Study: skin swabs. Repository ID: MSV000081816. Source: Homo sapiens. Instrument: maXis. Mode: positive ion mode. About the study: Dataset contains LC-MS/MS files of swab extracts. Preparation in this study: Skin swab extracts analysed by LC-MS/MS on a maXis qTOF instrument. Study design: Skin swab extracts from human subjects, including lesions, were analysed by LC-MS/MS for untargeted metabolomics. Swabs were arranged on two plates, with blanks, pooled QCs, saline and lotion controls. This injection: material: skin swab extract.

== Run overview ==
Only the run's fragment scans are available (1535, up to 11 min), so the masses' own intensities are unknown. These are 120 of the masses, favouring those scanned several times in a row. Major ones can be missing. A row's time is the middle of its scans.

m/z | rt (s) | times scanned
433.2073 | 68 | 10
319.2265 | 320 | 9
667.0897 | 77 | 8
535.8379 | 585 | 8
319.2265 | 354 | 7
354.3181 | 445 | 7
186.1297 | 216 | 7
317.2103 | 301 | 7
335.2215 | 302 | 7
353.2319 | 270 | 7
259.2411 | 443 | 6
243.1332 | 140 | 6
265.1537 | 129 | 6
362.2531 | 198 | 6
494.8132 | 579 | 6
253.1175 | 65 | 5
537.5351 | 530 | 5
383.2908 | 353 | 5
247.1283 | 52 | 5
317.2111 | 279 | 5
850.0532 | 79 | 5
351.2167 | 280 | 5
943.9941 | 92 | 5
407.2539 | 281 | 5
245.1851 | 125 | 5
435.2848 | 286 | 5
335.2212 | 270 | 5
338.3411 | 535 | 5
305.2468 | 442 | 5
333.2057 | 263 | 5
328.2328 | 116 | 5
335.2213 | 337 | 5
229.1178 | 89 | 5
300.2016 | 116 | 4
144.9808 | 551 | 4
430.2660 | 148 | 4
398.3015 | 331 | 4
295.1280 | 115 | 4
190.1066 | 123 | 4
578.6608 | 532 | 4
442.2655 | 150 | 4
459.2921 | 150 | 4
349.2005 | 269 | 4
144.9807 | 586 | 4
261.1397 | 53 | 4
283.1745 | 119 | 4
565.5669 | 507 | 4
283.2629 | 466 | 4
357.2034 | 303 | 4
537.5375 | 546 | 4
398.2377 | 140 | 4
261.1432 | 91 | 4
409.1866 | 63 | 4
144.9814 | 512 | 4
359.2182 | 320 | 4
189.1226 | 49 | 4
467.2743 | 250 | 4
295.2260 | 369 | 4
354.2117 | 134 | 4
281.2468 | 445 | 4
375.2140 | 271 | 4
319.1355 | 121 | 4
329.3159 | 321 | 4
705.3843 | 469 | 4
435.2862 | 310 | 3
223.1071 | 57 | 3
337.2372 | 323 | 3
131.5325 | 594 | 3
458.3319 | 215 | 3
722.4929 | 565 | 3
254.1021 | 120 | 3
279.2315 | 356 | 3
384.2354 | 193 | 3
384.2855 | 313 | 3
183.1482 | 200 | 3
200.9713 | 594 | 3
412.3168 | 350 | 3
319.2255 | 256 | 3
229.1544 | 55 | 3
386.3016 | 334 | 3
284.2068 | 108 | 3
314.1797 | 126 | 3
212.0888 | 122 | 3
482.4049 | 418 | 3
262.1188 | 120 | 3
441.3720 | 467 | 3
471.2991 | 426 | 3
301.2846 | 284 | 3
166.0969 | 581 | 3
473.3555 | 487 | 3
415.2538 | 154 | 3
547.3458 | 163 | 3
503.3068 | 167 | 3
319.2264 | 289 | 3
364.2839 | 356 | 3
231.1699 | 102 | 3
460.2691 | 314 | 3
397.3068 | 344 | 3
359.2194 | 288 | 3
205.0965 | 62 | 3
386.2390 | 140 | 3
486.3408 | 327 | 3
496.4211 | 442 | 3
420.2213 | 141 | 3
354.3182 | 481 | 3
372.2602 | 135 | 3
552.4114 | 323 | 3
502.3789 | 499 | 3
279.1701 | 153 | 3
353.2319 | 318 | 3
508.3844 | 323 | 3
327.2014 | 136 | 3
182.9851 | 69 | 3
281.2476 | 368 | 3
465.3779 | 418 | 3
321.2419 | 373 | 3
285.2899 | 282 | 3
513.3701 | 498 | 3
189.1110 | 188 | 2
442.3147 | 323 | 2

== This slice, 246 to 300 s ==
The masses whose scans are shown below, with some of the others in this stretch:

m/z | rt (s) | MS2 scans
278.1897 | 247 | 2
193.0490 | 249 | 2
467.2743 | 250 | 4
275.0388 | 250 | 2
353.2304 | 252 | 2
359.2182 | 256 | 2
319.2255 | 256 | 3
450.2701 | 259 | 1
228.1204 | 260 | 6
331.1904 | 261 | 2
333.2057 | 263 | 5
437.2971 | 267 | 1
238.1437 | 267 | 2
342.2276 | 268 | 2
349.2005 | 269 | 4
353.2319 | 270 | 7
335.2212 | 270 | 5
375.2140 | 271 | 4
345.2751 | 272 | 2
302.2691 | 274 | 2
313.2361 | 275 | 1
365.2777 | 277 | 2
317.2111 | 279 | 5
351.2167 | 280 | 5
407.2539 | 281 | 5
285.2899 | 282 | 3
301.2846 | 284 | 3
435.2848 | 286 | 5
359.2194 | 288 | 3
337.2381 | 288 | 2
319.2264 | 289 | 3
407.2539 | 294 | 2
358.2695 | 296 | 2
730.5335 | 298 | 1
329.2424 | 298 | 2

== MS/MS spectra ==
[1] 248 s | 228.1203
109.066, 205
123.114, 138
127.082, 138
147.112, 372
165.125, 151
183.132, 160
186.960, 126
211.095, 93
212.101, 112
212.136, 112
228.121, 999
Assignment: Neutral losses: NH3 to 211.095. Ion formula probably C9H19NNaO4+. This ion alone may not settle the call.

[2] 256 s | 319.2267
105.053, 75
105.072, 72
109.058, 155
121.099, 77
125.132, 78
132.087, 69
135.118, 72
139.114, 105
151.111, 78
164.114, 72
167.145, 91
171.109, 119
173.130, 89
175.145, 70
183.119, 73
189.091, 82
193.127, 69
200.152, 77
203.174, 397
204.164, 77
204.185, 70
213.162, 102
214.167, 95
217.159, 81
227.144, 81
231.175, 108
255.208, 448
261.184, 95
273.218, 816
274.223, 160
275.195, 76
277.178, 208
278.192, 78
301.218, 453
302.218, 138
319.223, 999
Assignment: Neutral losses: H2O to 301.218, C3H6 to 277.178. Ion C20H31O3+, likely [M+H]+ of C20H30O3; structure open.
Candidates for C20H30O3 [M+H]+, with the chance of each:
Isosteviol, CC12CCC3C(CCC4C(C)(C(=O)O)CCCC34C)(CC1=O)C2 0.13
other 0.87

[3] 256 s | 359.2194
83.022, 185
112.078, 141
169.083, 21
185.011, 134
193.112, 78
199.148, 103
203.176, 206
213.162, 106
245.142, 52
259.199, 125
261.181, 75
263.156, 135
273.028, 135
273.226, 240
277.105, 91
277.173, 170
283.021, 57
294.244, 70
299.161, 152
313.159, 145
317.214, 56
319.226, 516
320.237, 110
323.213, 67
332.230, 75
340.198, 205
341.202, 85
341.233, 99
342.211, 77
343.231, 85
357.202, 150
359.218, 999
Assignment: Neutral losses: C6H10O4 to 213.162. Fragment formulas: 317.214 C20H29O3+, 299.161 C17H24NaO3+, 261.181 C15H26NaO2+, 169.083 C7H14NaO3+. Ion formula probably C20H32NaO4+.

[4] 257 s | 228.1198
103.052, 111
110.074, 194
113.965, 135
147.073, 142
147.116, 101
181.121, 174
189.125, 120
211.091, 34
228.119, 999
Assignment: The ion is C9H19NNaO4+. This ion alone may not settle the call.

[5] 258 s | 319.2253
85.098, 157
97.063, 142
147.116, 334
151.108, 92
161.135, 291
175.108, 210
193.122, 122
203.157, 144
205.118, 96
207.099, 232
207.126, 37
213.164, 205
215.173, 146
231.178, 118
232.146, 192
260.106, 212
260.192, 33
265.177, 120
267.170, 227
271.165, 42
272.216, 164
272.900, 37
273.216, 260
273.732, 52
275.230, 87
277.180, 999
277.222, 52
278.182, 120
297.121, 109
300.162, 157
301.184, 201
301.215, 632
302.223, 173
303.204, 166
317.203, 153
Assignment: Neutral losses: H2O to 301.215, C3H6 to 277.180. Fragment formulas: 301.215 C20H29O2+, 277.180 C17H25O3+, 147.116 C11H15+. Ion C20H31O3+, likely [M+H]+ of C20H30O3; structure open.

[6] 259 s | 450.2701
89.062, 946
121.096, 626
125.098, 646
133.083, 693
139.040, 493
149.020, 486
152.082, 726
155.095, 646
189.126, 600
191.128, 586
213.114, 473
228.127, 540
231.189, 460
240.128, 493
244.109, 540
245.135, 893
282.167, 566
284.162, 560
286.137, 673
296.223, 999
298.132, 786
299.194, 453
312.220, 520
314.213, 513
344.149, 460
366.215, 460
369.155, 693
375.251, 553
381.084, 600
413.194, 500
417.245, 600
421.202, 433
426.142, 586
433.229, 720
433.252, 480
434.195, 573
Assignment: Ion formula probably C21H40NO9+. This spectrum alone may not be enough to confirm it.

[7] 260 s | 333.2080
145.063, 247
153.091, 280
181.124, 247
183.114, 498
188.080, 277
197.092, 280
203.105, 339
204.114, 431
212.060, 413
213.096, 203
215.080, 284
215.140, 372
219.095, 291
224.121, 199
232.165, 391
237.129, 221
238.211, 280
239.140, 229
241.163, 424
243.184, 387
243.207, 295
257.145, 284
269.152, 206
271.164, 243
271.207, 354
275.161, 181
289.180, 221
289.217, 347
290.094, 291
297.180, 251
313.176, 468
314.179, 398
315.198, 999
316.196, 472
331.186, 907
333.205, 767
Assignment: Neutral losses: H2O to 315.198, CO2 to 289.217. The ion is C20H29O4+. This scan alone may not settle the call. Some main peaks are unassigned, so the spectrum may be mixed.

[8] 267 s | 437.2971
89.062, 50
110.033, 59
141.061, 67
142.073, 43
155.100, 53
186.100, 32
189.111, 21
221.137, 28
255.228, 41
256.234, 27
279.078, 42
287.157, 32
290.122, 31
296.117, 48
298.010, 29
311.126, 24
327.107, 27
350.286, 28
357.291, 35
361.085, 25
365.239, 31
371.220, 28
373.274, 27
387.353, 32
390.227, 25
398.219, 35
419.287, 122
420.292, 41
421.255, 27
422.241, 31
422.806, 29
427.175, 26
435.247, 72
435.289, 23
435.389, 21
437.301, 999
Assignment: Neutral losses: H2O to 419.287. Fragments with one fitting formula: 110.033 C4H4N3O+. No confident formula. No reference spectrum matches.

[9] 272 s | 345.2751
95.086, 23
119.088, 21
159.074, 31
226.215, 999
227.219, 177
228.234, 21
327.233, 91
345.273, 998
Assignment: Ion C18H37N2O4+, likely [M+H]+ of C18H36N2O4; structure open.
Candidates for C18H36N2O4 [M+H]+, with the chance of each:
CCCCCCCCCCCC(=O)NCCN(CCO)CC(=O)O 0.51
other 0.49

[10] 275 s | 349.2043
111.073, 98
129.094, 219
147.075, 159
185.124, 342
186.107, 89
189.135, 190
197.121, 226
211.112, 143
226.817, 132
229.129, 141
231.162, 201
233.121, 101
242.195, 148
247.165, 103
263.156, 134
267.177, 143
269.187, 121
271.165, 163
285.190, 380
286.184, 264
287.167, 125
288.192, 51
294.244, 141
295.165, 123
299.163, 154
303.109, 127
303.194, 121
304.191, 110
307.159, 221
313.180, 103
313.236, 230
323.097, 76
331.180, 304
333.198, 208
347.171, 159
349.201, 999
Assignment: Neutral losses: C3H6 to 307.159, CH2O2 + H2O to 285.190. Ion formula probably C20H29O5+. This scan alone may not settle the call. Some main peaks are unassigned, so the spectrum may be mixed.

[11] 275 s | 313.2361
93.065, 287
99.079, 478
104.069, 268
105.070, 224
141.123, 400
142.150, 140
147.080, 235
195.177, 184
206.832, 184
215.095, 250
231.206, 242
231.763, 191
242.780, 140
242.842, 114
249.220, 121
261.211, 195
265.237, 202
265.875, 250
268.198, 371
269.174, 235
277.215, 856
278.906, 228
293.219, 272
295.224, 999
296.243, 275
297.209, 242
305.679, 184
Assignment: Neutral losses: H2O to 295.224, 2 H2O to 277.215, CH2O2 + H2O to 249.220. Fragments with one fitting formula: 104.069 C4H10NO2+. No confident formula. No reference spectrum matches.

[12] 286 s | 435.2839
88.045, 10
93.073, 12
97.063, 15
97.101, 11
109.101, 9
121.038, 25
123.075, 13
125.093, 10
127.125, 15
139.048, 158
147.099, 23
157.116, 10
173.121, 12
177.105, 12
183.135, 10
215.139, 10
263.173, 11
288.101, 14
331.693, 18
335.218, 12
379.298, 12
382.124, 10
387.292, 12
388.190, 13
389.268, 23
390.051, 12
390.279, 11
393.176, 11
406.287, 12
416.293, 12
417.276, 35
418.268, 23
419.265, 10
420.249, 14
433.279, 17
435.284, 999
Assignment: Neutral losses: H2O to 417.276. Fragments with one fitting formula: 97.101 C7H13+. Tentative formulas, best first: C24H39N2O5+ 0.48. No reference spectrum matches.

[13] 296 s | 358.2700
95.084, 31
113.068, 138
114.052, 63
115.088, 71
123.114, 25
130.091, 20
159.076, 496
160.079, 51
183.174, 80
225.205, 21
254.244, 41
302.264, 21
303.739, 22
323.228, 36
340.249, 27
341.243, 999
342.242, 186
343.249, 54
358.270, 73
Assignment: The ion is C18H36N3O4+.

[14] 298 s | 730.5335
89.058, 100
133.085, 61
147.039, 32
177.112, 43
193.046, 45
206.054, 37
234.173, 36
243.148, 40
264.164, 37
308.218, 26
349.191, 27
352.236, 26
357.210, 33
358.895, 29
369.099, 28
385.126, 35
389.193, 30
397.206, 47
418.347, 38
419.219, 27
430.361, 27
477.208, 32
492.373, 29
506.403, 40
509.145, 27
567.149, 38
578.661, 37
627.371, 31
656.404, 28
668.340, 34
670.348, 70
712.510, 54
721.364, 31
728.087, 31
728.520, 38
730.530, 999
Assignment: Fragments with one fitting formula: 89.058 C4H9O2+. Possible markers: 89.058 (polyethylene glycol unit). No confident formula. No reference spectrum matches.

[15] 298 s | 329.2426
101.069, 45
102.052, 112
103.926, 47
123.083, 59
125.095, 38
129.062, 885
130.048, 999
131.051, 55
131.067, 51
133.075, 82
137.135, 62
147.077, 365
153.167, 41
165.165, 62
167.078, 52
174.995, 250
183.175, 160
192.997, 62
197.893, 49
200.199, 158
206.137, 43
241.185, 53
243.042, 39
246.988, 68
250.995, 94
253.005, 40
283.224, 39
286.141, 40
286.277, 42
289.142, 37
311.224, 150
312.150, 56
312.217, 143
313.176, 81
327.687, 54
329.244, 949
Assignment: Neutral losses: NH3 to 312.217, C5H7NO3 to 200.199. Peaks explained: 312.217 C17H30NO4+, 200.199 C12H26NO+, 183.175 C12H23O+, 147.077 C5H11N2O3+, 133.075 C8H9N2+, 130.048 C5H8NO3+. Tentatively 5-amino-2-(dodecanoylamino)-5-oxopentanoic acid, CCCCCCCCCCCC(=O)NC(CCC(N)=O)C(=O)O or a related isomer (C17H32N2O4, [M+H]+). Likely class: Carboxylic acids and derivatives.
Candidates for C17H32N2O4 [M+H]+, with the chance of each:
5-amino-2-(dodecanoylamino)-5-oxopentanoic acid, CCCCCCCCCCCC(=O)NC(CCC(N)=O)C(=O)O 0.42
5-amino-4-(dodecanoylamino)-5-oxopentanoic acid, CCCCCCCCCCCC(=O)NC(CCC(=O)O)C(N)=O 0.08
other 0.50

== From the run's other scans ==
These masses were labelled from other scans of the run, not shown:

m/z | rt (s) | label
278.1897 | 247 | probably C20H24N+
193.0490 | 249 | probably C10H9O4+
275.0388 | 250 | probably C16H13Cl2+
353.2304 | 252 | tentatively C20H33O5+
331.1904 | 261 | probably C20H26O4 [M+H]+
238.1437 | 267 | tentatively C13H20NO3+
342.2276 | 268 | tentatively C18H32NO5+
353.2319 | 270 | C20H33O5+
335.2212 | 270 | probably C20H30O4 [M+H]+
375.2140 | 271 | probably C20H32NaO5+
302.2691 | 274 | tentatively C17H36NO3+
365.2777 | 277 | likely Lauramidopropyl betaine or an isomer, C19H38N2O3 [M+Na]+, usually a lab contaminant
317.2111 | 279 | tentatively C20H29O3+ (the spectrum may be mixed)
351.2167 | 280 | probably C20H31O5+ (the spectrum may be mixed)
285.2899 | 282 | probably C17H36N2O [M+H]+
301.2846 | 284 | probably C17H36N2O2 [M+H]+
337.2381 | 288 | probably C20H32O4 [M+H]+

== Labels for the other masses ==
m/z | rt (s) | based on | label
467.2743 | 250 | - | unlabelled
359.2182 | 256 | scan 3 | tentatively C20H32NaO4+
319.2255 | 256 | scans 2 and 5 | probably C20H30O3 [M+H]+
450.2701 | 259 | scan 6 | tentatively C21H40NO9+
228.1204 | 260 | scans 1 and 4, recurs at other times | tentatively C9H19NNaO4+ (perhaps background, or a peak's tail)
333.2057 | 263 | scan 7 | probably C20H29O4+ (the spectrum may be mixed)
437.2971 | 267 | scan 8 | unlabelled
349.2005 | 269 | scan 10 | tentatively C20H29O5+ (the spectrum may be mixed)
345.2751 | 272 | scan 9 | probably C18H36N2O4 [M+H]+
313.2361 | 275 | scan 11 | unlabelled
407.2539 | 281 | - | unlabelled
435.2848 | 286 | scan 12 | unlabelled
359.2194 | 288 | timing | probably [M+Na]+ of the molecule that gives 337.2381 (C20H32O4)
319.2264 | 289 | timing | probably [M+H-H2O]+ of the molecule that gives 337.2381 (C20H32O4)
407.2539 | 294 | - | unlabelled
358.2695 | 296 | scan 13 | C18H36N3O4+
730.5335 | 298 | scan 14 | unlabelled
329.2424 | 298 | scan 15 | tentatively 5-amino-2-(dodecanoylamino)-5-oxopentanoic acid or an isomer, C17H32N2O4 [M+H]+

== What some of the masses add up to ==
- At 288 s, 3 masses probably come from one molecule, C20H32O4: 337.2381 [M+H]+, 359.2194 [M+Na]+ and 319.2264 [M+H-H2O]+.